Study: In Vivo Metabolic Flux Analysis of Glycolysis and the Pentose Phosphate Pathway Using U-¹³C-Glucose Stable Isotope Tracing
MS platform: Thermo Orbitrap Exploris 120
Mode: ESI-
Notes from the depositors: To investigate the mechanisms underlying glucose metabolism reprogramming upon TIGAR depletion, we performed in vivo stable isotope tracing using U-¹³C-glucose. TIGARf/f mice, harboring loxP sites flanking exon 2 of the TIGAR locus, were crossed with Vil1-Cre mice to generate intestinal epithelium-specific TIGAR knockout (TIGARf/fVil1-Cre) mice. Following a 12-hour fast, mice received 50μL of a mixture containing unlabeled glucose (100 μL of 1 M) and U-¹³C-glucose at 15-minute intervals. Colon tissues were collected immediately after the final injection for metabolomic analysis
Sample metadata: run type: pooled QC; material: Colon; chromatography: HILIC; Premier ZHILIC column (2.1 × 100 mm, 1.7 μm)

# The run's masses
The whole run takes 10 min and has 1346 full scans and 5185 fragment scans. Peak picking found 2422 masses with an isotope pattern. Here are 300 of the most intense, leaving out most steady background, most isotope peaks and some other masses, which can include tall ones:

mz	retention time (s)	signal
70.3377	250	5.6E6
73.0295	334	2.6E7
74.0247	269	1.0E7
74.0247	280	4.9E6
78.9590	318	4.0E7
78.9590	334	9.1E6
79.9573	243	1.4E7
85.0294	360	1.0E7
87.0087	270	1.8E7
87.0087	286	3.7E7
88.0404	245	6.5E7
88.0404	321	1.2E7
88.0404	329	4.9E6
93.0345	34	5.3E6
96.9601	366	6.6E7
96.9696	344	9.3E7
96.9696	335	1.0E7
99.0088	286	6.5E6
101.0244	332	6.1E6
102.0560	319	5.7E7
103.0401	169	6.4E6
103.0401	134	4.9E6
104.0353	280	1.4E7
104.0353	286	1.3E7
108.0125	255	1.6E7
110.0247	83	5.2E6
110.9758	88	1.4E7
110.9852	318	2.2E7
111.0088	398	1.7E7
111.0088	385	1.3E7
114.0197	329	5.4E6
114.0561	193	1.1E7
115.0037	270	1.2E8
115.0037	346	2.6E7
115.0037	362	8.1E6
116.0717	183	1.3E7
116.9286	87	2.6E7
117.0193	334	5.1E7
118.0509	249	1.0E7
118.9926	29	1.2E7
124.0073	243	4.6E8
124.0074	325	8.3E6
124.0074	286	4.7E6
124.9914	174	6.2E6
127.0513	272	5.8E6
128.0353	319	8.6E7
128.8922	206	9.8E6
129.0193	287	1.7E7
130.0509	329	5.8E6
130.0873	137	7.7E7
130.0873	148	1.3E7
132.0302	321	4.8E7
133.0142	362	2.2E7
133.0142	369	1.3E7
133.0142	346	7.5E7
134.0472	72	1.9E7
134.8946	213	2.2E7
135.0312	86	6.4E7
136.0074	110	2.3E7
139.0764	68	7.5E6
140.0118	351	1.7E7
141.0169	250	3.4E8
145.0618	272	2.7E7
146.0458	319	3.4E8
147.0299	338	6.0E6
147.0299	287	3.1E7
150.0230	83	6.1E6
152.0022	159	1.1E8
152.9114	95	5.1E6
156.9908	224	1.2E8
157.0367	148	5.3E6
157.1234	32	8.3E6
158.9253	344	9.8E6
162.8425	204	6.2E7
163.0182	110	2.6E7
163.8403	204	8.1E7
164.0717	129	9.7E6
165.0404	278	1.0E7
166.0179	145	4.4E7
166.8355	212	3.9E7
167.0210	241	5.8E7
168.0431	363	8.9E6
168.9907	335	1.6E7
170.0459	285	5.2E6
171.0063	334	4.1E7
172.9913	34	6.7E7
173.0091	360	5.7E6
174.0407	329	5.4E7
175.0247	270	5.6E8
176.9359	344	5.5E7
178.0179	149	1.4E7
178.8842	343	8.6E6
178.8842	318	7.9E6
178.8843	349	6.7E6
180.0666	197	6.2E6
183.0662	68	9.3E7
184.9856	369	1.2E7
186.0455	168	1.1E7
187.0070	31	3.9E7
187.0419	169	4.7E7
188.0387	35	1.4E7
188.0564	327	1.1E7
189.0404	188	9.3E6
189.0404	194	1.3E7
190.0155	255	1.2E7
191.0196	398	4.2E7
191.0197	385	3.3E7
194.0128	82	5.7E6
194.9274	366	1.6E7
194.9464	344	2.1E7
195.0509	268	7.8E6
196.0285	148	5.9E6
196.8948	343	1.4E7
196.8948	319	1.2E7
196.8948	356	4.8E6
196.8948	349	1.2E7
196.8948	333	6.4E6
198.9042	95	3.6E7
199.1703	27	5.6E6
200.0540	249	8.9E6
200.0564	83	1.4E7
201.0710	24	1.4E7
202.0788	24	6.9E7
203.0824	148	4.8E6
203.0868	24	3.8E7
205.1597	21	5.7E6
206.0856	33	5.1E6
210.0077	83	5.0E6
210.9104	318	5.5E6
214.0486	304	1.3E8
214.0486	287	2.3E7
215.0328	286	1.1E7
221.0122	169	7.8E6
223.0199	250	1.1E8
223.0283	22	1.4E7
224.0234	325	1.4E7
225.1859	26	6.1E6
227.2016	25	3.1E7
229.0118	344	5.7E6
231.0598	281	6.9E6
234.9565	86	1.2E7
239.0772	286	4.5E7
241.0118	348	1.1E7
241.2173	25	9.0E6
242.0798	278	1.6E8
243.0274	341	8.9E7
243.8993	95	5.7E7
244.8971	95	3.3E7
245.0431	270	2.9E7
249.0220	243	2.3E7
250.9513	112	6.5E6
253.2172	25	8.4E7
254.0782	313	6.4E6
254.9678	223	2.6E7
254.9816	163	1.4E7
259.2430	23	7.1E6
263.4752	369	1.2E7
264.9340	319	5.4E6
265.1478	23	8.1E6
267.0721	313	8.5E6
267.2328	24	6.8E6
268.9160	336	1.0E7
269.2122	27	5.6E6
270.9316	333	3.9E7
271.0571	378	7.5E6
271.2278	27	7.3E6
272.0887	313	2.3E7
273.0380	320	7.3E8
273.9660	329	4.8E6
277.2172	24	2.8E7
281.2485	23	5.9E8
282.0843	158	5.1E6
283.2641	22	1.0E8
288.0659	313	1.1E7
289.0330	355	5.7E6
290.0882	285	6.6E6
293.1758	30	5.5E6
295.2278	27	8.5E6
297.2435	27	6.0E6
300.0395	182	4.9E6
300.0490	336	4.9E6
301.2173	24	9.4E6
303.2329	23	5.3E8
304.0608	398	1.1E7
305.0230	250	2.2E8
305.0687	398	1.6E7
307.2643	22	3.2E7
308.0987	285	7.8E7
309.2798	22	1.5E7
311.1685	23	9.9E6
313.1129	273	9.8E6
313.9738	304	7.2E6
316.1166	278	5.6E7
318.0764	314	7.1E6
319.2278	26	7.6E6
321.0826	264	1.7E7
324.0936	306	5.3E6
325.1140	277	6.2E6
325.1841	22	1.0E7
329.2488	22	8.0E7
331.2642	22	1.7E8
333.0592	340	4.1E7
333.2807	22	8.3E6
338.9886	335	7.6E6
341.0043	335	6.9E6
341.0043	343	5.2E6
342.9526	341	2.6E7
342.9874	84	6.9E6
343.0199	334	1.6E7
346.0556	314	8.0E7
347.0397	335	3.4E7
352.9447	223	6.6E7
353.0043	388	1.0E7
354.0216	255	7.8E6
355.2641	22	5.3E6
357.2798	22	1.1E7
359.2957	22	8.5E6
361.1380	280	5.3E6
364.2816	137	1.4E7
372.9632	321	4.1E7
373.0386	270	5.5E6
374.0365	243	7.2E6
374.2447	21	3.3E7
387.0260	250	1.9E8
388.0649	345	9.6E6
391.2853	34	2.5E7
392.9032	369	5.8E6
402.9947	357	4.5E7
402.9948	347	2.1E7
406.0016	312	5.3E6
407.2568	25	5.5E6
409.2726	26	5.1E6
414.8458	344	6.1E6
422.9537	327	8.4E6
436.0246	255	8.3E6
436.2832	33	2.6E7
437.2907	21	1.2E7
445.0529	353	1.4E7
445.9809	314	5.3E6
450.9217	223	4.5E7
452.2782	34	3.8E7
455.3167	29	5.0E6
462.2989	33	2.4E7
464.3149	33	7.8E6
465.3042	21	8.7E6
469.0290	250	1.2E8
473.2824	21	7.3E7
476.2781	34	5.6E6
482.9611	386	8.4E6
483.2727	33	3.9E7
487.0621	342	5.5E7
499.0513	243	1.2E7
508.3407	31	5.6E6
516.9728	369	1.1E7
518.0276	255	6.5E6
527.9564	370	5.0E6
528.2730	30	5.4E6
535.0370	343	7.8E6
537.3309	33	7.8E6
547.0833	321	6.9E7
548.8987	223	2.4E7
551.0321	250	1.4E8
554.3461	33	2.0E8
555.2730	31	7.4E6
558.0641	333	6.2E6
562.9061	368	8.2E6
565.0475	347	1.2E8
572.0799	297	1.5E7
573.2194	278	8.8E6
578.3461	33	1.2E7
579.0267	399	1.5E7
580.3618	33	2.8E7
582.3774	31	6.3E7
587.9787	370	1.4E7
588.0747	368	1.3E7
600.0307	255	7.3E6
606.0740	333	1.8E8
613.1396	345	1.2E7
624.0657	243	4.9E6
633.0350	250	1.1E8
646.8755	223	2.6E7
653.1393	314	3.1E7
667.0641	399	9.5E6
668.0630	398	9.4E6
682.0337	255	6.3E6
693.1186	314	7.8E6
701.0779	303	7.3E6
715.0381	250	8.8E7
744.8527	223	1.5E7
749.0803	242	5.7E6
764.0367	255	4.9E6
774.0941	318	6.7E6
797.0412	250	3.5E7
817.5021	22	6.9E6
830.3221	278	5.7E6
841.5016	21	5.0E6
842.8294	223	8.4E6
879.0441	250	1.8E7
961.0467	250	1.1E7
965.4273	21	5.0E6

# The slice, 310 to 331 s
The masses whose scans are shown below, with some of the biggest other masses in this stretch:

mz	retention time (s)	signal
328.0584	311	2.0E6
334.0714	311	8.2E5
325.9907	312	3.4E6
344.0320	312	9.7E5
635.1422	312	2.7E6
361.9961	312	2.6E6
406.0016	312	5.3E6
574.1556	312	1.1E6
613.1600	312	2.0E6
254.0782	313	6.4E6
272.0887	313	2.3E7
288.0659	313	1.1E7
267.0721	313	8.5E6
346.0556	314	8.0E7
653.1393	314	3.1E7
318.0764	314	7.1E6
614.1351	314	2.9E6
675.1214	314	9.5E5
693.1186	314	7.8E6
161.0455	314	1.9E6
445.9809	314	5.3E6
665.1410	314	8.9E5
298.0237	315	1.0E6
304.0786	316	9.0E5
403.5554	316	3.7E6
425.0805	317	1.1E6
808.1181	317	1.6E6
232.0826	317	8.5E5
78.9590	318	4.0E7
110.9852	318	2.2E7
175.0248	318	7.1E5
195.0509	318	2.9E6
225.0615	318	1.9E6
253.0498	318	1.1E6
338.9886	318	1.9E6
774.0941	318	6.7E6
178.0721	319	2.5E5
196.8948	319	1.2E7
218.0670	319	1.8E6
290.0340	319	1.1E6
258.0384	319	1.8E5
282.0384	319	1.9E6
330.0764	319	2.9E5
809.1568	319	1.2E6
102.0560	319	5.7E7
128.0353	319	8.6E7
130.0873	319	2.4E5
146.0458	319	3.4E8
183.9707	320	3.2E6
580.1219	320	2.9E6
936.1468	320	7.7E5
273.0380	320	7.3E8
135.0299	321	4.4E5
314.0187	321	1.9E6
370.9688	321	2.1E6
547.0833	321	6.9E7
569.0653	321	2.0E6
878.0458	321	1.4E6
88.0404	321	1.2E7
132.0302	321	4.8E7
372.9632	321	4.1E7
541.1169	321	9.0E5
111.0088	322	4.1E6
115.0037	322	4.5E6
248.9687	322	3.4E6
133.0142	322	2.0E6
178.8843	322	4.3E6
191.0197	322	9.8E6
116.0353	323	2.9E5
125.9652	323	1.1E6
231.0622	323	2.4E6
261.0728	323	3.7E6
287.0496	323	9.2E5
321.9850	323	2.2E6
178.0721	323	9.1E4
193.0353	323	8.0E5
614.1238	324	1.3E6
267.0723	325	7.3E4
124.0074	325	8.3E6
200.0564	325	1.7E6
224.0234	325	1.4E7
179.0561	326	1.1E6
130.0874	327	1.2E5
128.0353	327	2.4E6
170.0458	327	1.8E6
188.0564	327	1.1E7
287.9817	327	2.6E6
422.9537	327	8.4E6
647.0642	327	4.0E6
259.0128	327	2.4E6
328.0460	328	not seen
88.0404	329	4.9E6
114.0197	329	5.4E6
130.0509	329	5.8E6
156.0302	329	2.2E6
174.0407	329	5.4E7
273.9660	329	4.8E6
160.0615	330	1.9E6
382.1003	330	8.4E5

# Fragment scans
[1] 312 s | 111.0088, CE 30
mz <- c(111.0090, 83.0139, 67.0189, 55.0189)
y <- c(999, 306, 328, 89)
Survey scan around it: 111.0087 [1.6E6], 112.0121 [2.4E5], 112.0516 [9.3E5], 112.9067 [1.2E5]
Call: C5H3O3-; most likely C5H4O3 as [M-H]-. No structure assigned. Estimated probability 0.98.
Ranked candidates for C5H4O3 [M-H]-: 5-hydroxyfuran-2-carbaldehyde, O=Cc1ccc(O)o1 (0.05) | 5-hydroxypyran-2-one, O=c1ccc(O)co1 (0.05) | 4-hydroxy-5-methylidenefuran-2-one, C=C1OC(=O)C=C1O (0.05) | 3-hydroxy-2H-pyran-2-one, O=c1occcc1O (0.05) | not listed (0.80)
Fragment ions: 111.0090 = C5H3O3- (precursor) | 83.0139 = C4H3O2- (CO lost) | 67.0189 = C4H3O- (CO2 lost) | 55.0189 = C3H3O- (C2O2 lost)

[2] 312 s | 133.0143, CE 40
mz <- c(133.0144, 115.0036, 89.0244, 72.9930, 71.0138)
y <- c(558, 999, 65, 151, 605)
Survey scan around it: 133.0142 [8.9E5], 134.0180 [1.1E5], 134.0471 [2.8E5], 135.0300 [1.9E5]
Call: Malic acid, C4H6O5, [M-H]-, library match (level 2). SMILES O=C(O)CC(O)C(=O)O.
Fragment ions: 133.0144 = C4H5O5- (precursor) | 115.0036 = C4H3O4- (H2O lost) | 89.0244 = C3H5O3- (CO2 lost) | 72.9930 = C2HO3- (C2H4O2 lost) | 71.0138 = C3H3O2- (CH2O3 lost)

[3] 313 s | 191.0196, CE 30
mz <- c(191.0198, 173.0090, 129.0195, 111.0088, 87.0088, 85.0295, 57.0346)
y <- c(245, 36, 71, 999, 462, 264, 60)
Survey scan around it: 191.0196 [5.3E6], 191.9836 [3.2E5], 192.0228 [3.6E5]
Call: [M-H]-, C6H8O7, O=C(O)CC(O)(CC(=O)O)C(=O)O, Citric acid [level 2].
Fragment ions: 191.0198 = C6H7O7- (precursor) | 173.0090 = C6H5O6- (H2O lost) | 129.0195 = C5H5O4- (CH2O3 lost) | 111.0088 = C5H3O3- (CH4O4 lost) | 87.0088 = C3H3O3- | 85.0295 = C4H5O2- | 57.0346 = C3H5O-

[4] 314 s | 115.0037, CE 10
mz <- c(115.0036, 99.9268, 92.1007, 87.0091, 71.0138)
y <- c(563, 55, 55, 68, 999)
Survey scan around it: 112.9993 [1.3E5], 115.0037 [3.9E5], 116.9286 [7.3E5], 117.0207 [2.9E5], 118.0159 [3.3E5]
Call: C4H3O4-; most likely C4H4O4 as [M-H]-. No structure assigned. Estimated probability 0.99.
Ranked candidates for C4H4O4 [M-H]-: Fumaric acid, O=C(O)C=CC(=O)O (0.15) | 3-hydroxy-4-oxobut-2-enoic acid, O=CC(O)=CC(=O)O (0.11) | not listed (0.74)
Fragment ions: 115.0036 = C4H3O4- (precursor) | 87.0091 = C3H3O3- (CO lost) | 71.0138 = C3H3O2- (CO2 lost)

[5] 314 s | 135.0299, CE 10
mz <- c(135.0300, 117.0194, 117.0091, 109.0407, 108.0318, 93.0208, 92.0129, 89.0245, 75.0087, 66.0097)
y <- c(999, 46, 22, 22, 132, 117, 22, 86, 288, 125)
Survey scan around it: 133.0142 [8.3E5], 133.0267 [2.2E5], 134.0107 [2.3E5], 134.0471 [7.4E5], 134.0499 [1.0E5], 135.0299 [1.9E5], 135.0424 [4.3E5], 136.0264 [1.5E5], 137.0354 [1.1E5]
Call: The ion is C4H7O5-. Estimated probability 0.97.
Fragment ions: 135.0300 = C4H7O5- (precursor) | 117.0194 = C4H5O4- (H2O lost) | 89.0245 = C3H5O3- (CH2O2 lost) | 75.0087 = C2H3O3- (C2H4O2 lost)

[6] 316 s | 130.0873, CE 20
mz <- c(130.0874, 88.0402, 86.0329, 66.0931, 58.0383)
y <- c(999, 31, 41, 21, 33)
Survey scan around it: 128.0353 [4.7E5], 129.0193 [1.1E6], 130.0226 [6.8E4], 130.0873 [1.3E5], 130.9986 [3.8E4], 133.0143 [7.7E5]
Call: C6H12NO2-; most likely C6H13NO2 as [M-H]-. No structure assigned.

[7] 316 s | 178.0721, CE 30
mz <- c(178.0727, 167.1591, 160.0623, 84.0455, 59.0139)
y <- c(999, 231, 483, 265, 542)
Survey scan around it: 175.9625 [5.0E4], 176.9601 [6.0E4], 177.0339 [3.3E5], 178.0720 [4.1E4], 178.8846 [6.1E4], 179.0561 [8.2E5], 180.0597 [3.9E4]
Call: C6H12NO5-; most likely C6H13NO5 as [M-H]-. No structure assigned. Estimated probability 0.90.
Ranked candidates for C6H13NO5 [M-H]-: 6-iminohexane-1,2,3,4,5-pentol, N=CC(O)C(O)C(O)C(O)CO (0.14) | Kanosamine, NC(C(O)C=O)C(O)C(O)CO (0.06) | 2-amino-3,4,5,6-tetrahydroxyhexanal, NC(C=O)C(O)C(O)C(O)CO (0.04) | not listed (0.76)
Fragment ions: 178.0727 = C6H12NO5- (precursor) | 160.0623 = C6H10NO4- (H2O lost) | 84.0455 = C4H6NO- (C2H6O4 lost) | 59.0139 = C2H3O2-

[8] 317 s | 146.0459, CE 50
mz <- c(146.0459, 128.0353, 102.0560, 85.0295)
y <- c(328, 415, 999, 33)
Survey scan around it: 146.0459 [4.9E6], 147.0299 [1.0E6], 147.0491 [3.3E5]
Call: The ion is C5H8NO4-. Estimated probability 1.00. Likely class: Carboxylic acids and derivatives. Possibly formed in the source.
Fragment ions: 146.0459 = C5H8NO4- (precursor) | 128.0353 = C5H6NO3- (H2O lost) | 102.0560 = C4H8NO2- (CO2 lost)

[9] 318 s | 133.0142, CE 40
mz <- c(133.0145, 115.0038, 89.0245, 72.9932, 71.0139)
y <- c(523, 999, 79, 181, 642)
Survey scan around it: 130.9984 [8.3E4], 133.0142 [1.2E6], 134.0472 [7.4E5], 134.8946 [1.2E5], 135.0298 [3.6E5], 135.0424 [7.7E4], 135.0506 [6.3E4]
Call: The ion is C4H5O5-. Estimated probability 1.00. Likely class: Hydroxy acids and derivatives.
Fragment ions: 133.0145 = C4H5O5- (precursor) | 115.0038 = C4H3O4- (H2O lost) | 89.0245 = C3H5O3- (CO2 lost) | 72.9932 = C2HO3- (C2H4O2 lost) | 71.0139 = C3H3O2- (CH2O3 lost)

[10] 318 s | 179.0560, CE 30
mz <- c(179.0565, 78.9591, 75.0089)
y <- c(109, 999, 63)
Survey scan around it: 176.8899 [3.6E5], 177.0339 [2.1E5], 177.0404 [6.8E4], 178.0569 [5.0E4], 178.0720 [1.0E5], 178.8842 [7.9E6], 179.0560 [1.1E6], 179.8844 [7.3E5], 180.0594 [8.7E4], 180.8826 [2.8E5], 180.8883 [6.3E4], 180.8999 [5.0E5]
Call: Best ion formula, uncertain: C6H11O6-. Some main peaks are unassigned, so the spectrum may be mixed. The spectrum may be mixed.

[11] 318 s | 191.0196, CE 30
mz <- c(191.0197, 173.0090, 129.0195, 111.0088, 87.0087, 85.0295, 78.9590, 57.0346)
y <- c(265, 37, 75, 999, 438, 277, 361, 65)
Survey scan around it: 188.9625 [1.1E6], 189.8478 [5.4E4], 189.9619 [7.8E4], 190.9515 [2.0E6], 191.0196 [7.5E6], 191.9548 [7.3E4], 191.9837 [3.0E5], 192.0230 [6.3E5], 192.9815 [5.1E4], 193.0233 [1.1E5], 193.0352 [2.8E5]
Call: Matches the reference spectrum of Citric acid. Formula C6H8O7, ion [M-H]-, structure O=C(O)CC(O)(CC(=O)O)C(=O)O. (Organic acids and derivatives > Carboxylic acids and derivatives).
Fragment ions: 191.0197 = C6H7O7- (precursor) | 173.0090 = C6H5O6- (H2O lost) | 129.0195 = C5H5O4- (CH2O3 lost) | 111.0088 = C5H3O3- (CH4O4 lost) | 87.0087 = C3H3O3- | 85.0295 = C4H5O2- | 57.0346 = C3H5O-

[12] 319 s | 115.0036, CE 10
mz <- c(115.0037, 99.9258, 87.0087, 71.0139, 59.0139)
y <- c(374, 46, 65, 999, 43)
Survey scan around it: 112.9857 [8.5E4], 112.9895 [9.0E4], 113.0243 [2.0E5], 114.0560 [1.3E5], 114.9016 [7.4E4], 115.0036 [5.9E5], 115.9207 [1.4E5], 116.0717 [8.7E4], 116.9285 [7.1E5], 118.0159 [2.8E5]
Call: C4H3O4-; most likely C4H4O4 as [M-H]-. No structure assigned. Estimated probability 0.99.
Ranked candidates for C4H4O4 [M-H]-: Fumaric acid, O=C(O)C=CC(=O)O (0.15) | 3-hydroxy-4-oxobut-2-enoic acid, O=CC(O)=CC(=O)O (0.11) | not listed (0.74)
Fragment ions: 115.0037 = C4H3O4- (precursor) | 87.0087 = C3H3O3- (CO lost) | 71.0139 = C3H3O2- (CO2 lost) | 59.0139 = C2H3O2- (C2O2 lost)

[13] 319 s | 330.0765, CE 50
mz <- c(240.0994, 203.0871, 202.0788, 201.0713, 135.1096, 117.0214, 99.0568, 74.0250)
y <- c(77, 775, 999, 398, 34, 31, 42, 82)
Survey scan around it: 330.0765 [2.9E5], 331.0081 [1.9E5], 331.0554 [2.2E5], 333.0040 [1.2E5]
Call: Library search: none. Formula candidates: C20H12NO4-, score 0.40; C18H14F2NOS-, score 0.08. Small ions: 74.0250 C2H4NO2-.

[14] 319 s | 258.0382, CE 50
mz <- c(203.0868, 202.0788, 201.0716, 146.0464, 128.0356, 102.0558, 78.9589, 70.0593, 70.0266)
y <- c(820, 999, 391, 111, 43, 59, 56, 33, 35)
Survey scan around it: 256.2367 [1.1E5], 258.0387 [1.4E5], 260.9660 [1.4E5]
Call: Best ion formula, uncertain: C6H13NO8P-. This scan alone may not settle the call. Some main peaks are unassigned, so the spectrum may be mixed.

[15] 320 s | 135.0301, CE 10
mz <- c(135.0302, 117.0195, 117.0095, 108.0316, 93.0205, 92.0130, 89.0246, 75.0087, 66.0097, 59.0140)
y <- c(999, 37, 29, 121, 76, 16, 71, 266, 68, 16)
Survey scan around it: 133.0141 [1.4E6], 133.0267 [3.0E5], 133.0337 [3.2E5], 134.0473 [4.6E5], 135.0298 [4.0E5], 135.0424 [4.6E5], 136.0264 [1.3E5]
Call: The ion is C4H7O5-. Estimated probability 0.97.
Fragment ions: 135.0302 = C4H7O5- (precursor) | 117.0195 = C4H5O4- (H2O lost) | 89.0246 = C3H5O3- (CH2O2 lost) | 75.0087 = C2H3O3- (C2H4O2 lost) | 59.0140 = C2H3O2- (C2H4O3 lost)

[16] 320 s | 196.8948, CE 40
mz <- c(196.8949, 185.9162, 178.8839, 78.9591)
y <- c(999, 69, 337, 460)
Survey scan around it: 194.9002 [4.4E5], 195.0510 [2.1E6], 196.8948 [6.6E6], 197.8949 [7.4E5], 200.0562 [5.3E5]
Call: Likely inorganic or metal-containing ion. This scan alone may not settle the call. Estimated probability 0.78.

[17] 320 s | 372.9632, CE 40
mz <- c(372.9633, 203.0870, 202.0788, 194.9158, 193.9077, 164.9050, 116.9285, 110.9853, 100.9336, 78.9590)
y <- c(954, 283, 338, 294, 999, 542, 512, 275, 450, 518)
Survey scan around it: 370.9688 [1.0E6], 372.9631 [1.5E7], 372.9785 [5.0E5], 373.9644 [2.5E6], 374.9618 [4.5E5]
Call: Likely inorganic or metal-containing ion. Estimated probability 0.80.

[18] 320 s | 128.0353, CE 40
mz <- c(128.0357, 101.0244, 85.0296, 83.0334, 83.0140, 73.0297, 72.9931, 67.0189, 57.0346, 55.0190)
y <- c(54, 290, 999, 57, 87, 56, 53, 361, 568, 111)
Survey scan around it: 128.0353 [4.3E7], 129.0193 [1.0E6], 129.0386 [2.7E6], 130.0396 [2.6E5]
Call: Comes out with scan 8, whose fragments include this mass, so it may be a piece formed before the scan. Going by this scan only: The ion is C5H6NO3-. Estimated probability 1.00.
Fragment ions: 128.0357 = C5H6NO3- (precursor) | 101.0244 = C4H5O3- (HCN lost) | 85.0296 = C4H5O2- (HNCO lost) | 83.0140 = C4H3O2- (CH3NO lost) | 73.0297 = C3H5O2- (C2HNO lost) | 72.9931 = C2HO3- (C3H5N lost) | 67.0189 = C4H3O- (CH3NO2 lost) | 57.0346 = C3H5O- (C2HNO2 lost) | 55.0190 = C3H3O- (C2H3NO2 lost)

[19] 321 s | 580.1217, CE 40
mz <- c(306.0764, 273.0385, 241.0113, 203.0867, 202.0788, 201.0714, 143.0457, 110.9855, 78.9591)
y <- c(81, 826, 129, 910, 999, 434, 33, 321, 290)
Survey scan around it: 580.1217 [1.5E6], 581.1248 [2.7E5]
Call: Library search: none. Formula candidates: C17H31N3O15PS-, score 0.39.

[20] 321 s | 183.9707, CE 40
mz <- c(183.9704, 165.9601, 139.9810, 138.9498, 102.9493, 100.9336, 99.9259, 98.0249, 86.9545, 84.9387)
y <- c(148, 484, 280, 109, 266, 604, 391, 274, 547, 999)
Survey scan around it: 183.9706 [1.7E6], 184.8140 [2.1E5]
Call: Likely inorganic or metal-containing ion. Estimated probability 0.80.

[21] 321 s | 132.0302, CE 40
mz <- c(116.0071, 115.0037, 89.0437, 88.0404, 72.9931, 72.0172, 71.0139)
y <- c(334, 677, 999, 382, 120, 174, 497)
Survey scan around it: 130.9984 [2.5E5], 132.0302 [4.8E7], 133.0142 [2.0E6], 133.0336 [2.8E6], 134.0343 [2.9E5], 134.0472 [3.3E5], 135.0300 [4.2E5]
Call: The ion is C4H6NO4-. Estimated probability 1.00. Likely class: Carboxylic acids and derivatives.
Fragment ions: 115.0037 = C4H3O4- (NH3 lost) | 88.0404 = C3H6NO2- (CO2 lost) | 72.9931 = C2HO3- (C2H5NO lost) | 71.0139 = C3H3O2- (CH3NO2 lost)

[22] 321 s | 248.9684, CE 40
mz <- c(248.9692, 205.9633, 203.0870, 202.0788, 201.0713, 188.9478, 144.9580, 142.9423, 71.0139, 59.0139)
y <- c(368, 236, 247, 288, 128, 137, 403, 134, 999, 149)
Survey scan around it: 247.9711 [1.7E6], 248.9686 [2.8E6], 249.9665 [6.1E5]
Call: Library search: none. Formula: undetermined. Losses from the precursor: HNCO to 205.9633, C2H4O2 to 188.9478.

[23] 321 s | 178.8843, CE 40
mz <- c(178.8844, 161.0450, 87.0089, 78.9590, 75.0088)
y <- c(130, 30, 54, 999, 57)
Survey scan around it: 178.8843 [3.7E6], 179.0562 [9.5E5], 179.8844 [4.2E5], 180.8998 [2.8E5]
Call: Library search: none. Formula: undetermined.

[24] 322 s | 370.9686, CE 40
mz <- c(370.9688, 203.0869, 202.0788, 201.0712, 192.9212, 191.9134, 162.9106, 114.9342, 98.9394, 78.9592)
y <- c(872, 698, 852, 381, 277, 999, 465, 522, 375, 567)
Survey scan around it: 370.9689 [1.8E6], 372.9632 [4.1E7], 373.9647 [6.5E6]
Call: Likely inorganic or metal-containing ion. Estimated probability 0.80.

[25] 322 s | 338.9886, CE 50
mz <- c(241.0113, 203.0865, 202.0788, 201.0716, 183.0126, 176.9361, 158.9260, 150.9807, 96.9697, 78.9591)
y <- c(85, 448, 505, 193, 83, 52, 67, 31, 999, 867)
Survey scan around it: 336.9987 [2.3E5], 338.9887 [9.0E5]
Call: Best ion formula, uncertain: C6H13O12P2-. Estimated probability 0.54.
Ranked candidates for C6H14O12P2 [M-H]-: 1,6-di-O-phosphono-fructose, O=C(COP(=O)(O)O)C(O)C(O)C(O)COP(=O)(O)O (0.45) | not listed (0.55)
Fragment ions: 241.0113 = C6H10O8P- (H3PO4 lost) | 96.9697 = H2O4P- | 78.9591 = O3P-

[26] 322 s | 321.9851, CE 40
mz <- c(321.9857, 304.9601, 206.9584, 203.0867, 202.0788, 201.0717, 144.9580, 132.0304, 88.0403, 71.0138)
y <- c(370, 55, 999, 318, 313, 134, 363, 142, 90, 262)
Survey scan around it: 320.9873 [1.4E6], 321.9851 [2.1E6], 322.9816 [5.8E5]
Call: Likely inorganic or metal-containing ion. Estimated probability 0.80.

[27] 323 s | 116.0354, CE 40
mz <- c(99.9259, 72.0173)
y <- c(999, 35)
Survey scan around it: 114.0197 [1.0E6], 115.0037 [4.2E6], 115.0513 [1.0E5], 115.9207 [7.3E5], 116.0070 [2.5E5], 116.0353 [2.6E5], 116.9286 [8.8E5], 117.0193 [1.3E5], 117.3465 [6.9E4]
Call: Best ion formula, uncertain: C4H6NO3-. The spectrum may be mixed.

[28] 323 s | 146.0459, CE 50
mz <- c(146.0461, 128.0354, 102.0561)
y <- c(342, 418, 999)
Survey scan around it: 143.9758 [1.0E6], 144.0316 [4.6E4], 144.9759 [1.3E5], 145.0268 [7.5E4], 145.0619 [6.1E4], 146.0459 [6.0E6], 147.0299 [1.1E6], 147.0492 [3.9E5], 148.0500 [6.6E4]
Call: [M-H]- of C5H9NO4: glutamic acid, NC(CCC(=O)O)C(=O)O. Estimated probability 0.96. Likely class: Carboxylic acids and derivatives.
Ranked candidates for C5H9NO4 [M-H]-: glutamic acid, NC(CCC(=O)O)C(=O)O (0.96) | not listed (0.04)
Fragment ions: 146.0461 = C5H8NO4- (precursor) | 128.0354 = C5H6NO3- (H2O lost) | 102.0561 = C4H8NO2- (CO2 lost)

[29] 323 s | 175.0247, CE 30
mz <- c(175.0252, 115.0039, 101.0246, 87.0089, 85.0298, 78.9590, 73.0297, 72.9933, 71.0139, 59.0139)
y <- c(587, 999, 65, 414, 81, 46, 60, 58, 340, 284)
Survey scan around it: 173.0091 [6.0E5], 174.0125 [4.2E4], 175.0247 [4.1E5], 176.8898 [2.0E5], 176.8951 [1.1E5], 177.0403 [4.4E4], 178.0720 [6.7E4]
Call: C6H8O6, seen as [M-H]-. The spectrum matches Ascorbic acid, C1(O)=C(O)C(=O)OC1C(O)CO (MSI level 2). Alternative with the same formula: OCC(O)c1oc(O)c(O)c1O.
Fragment ions: 175.0252 = C6H7O6- (precursor) | 115.0039 = C4H3O4- (C2H4O2 lost) | 101.0246 = C4H5O3- (C2H2O3 lost) | 87.0089 = C3H3O3- (C3H4O3 lost) | 85.0298 = C4H5O2- (C2H2O4 lost) | 73.0297 = C3H5O2- | 72.9933 = C2HO3- | 71.0139 = C3H3O2- | 59.0139 = C2H3O2-

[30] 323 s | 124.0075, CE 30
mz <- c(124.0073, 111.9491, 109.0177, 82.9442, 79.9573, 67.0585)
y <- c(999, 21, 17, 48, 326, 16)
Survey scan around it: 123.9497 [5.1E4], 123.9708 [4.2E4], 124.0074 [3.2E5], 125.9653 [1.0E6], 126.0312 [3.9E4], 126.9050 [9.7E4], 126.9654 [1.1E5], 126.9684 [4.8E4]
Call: C2H6NO3S-; most likely C2H7NO3S as [M-H]-. No structure assigned. Estimated probability 0.77.
Ranked candidates for C2H7NO3S [M-H]-: Taurine, NCCS(=O)(=O)O (0.21) | not listed (0.79)

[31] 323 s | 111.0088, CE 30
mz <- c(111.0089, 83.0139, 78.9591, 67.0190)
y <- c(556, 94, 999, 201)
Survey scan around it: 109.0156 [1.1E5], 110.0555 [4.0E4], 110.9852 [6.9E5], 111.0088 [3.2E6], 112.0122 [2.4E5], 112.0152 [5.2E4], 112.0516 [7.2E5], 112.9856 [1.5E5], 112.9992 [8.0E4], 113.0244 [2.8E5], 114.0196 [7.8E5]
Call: C5H3O3-; most likely C5H4O3 as [M-H]-. No structure assigned. Some main peaks are unassigned, so the spectrum may be mixed.

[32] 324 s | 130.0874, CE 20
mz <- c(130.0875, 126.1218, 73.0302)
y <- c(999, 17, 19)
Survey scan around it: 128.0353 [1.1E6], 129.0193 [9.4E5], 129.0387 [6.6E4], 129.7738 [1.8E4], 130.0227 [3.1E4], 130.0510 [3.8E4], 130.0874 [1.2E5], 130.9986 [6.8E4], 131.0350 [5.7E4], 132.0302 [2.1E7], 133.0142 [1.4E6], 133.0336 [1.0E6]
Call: C6H12NO2-; most likely C6H13NO2 as [M-H]-. No structure assigned. This scan alone may not settle the call. Estimated probability 0.86.
Fragment ions: 130.0875 = C6H12NO2- (precursor) | 73.0302 = C3H5O2- (C3H7N lost)

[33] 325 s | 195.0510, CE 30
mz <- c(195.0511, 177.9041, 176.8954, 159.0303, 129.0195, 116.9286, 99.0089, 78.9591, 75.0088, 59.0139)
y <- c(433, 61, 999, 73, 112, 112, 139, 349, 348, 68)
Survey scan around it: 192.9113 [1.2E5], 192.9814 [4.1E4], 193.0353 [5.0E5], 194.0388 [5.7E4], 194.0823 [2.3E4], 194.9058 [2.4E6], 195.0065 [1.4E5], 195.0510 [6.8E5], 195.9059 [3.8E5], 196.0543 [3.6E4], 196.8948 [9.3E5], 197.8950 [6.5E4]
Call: The ion is C6H11O7-. This scan alone may not settle the call. The spectrum may be mixed.

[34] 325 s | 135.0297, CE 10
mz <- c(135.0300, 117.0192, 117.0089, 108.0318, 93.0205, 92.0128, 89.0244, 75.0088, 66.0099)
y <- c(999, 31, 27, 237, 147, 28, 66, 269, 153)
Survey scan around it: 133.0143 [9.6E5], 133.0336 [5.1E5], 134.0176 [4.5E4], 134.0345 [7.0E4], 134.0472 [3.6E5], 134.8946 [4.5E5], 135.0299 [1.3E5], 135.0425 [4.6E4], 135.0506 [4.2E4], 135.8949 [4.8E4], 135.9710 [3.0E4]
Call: The ion is C4H7O5-. The spectrum may be mixed.

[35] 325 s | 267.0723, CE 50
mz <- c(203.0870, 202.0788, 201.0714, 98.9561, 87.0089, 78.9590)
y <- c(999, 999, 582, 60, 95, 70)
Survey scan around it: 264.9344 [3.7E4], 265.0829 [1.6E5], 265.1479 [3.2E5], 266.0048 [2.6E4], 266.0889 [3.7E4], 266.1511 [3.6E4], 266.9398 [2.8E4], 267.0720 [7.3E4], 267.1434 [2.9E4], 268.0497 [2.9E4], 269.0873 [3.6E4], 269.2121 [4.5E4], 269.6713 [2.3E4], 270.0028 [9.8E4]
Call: The ion is C9H15O9-. This scan alone may not settle the call. Some main peaks are unassigned, so the spectrum may be mixed.

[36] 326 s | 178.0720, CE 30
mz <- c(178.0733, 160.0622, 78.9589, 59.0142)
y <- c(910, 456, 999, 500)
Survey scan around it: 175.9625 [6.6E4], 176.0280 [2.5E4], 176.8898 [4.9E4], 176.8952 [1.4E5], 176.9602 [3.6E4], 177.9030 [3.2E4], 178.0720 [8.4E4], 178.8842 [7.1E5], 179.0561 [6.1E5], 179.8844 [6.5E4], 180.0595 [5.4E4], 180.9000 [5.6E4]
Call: The ion is C6H12NO5-.

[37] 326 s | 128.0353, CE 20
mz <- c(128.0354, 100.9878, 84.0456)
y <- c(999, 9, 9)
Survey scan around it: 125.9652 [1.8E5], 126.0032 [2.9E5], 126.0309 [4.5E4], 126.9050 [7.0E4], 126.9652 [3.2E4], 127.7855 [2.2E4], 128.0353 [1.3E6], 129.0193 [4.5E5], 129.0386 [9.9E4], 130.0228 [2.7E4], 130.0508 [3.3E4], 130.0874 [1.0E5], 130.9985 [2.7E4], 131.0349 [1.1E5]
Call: The ion is C5H6NO3-. This scan alone may not settle the call.

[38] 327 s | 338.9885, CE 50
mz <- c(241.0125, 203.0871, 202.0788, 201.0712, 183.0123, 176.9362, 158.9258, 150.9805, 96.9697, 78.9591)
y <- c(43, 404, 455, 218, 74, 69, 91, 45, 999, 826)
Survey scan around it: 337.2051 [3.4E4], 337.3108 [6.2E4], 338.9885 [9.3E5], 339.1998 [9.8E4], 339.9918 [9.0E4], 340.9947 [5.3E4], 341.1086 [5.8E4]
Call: Best ion formula, uncertain: C6H13O12P2-. Estimated probability 0.54.
Ranked candidates for C6H14O12P2 [M-H]-: 1,6-di-O-phosphono-fructose, O=C(COP(=O)(O)O)C(O)C(O)C(O)COP(=O)(O)O (0.45) | not listed (0.55)
Fragment ions: 241.0125 = C6H10O8P- (H3PO4 lost) | 150.9805 = C3H4O5P- | 96.9697 = H2O4P- | 78.9591 = O3P-

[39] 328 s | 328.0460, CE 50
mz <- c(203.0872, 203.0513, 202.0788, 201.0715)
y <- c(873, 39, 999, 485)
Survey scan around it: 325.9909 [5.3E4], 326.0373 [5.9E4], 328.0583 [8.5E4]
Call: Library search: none. Formula candidates: C16H15BrN3-, score 0.27.

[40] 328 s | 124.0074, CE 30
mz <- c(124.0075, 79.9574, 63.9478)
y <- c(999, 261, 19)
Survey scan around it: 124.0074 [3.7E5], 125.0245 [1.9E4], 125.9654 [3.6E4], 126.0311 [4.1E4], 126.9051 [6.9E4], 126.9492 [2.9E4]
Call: C2H6NO3S-; most likely C2H7NO3S as [M-H]-. No structure assigned. This scan alone may not settle the call. Estimated probability 0.90.
Ranked candidates for C2H7NO3S [M-H]-: Taurine, NCCS(=O)(=O)O (0.26) | methyl methylsulfamate, CNS(=O)(=O)OC (0.03) | not listed (0.71)

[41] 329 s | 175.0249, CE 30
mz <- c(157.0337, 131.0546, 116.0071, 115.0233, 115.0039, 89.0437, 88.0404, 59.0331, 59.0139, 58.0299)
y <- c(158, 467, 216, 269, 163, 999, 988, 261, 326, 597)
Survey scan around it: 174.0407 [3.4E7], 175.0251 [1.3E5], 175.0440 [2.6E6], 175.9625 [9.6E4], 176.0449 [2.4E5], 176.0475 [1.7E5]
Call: Best ion formula, uncertain: C6H7O6-. Some main peaks are unassigned, so the spectrum may be mixed. The spectrum may be mixed.

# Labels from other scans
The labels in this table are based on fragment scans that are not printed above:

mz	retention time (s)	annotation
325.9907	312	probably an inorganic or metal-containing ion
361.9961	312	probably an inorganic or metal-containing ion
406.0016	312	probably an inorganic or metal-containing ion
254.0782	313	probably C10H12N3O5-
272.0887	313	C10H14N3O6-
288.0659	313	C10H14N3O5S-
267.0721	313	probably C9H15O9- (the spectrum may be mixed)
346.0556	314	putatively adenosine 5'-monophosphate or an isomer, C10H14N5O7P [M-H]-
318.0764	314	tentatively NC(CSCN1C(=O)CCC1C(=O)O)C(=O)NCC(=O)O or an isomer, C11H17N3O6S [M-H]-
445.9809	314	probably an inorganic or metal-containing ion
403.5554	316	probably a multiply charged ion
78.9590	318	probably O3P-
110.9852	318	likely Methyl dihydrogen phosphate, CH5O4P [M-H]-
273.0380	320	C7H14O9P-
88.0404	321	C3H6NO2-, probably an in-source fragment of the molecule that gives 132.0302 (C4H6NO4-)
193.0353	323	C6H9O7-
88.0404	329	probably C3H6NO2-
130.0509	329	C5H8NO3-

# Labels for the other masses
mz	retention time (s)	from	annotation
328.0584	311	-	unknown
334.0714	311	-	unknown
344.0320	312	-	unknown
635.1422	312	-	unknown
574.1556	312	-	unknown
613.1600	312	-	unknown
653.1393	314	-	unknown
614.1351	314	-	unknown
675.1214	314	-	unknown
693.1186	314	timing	probably [2M-H]- of the molecule that gives 346.0556 (putatively adenosine 5'-monophosphate or an isomer)
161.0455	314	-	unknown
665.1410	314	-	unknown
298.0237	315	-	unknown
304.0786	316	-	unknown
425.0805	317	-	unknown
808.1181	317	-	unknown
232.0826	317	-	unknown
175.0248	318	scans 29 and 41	putatively Ascorbic acid or an isomer, C6H8O6 [M-H]-
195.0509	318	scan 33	probably C6H11O7- (the spectrum may be mixed)
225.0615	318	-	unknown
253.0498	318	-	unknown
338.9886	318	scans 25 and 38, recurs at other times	tentatively C6H13O12P2- (perhaps background, or a peak's tail)
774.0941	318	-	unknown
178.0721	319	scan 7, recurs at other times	probably C6H13NO5 [M-H]- (perhaps background, or a peak's tail)
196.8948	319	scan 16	probably an inorganic or metal-containing ion
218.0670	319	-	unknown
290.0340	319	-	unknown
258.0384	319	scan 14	tentatively C6H13NO8P- (the spectrum may be mixed)
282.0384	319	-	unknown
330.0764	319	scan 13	unknown
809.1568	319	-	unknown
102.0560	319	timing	probably an in-source fragment of the molecule that gives 146.0458 (glutamic acid)
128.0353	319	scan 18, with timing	C5H6NO3-, probably an in-source fragment of the molecule that gives 146.0458 (glutamic acid)
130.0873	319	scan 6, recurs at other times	probably C6H13NO2 [M-H]- (perhaps background, or a peak's tail)
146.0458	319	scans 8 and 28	glutamic acid, C5H9NO4 [M-H]-
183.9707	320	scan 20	probably an inorganic or metal-containing ion
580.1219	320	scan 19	unknown
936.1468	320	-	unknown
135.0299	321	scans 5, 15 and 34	C4H7O5-
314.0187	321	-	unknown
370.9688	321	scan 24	probably an inorganic or metal-containing ion
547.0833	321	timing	probably [2M-H]- of the molecule that gives 273.0380 (C7H15O9P)
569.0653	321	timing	probably [2M+Na-2H]- of the molecule that gives 273.0380 (C7H15O9P)
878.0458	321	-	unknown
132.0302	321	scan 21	C4H6NO4-
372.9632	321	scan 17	probably an inorganic or metal-containing ion
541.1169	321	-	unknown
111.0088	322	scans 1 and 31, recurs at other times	probably C5H4O3 [M-H]- (perhaps background, or a peak's tail)
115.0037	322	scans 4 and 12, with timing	C4H3O4-, probably an in-source fragment of the molecule that gives 132.0302 (C4H6NO4-)
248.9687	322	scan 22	unknown
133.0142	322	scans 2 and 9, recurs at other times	putatively Malic acid, C4H6O5 [M-H]- (perhaps background, or a peak's tail)
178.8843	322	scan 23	unknown
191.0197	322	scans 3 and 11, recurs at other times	putatively Citric acid, C6H8O7 [M-H]- (perhaps background, or a peak's tail)
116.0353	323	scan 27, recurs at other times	tentatively C4H6NO3- (the spectrum may be mixed) (perhaps background, or a peak's tail)
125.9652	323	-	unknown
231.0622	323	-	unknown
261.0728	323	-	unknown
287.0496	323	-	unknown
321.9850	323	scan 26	probably an inorganic or metal-containing ion
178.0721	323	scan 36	probably C6H12NO5-
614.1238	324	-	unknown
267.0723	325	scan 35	probably C9H15O9- (the spectrum may be mixed)
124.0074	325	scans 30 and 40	probably C2H7NO3S [M-H]-
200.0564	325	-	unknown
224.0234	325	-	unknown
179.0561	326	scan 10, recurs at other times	tentatively C6H11O6- (the spectrum may be mixed) (perhaps background, or a peak's tail)
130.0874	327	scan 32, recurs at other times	probably C6H13NO2 [M-H]- (perhaps background, or a peak's tail)
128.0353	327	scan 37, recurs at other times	probably C5H6NO3- (perhaps background, or a peak's tail)
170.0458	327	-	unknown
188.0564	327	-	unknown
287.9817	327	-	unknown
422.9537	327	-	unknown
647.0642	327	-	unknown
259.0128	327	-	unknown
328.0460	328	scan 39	unknown
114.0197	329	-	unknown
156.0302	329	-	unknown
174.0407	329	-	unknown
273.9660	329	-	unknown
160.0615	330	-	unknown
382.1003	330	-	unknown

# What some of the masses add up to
- At 314 s, 2 masses probably come from one molecule, putatively adenosine 5'-monophosphate or an isomer (C10H14N5O7P): 346.0556 [M-H]- and 693.1186 [2M-H]-.
- At 319 s, 3 masses probably come from one molecule, glutamic acid (C5H9NO4): 146.0458 [M-H]-, 102.0560 fragment and 128.0353 fragment.
- At 320 s, 3 masses probably come from one molecule, C7H15O9P: 273.0380 [M-H]-, 547.0833 [2M-H]- and 569.0653 [2M+Na-2H]-.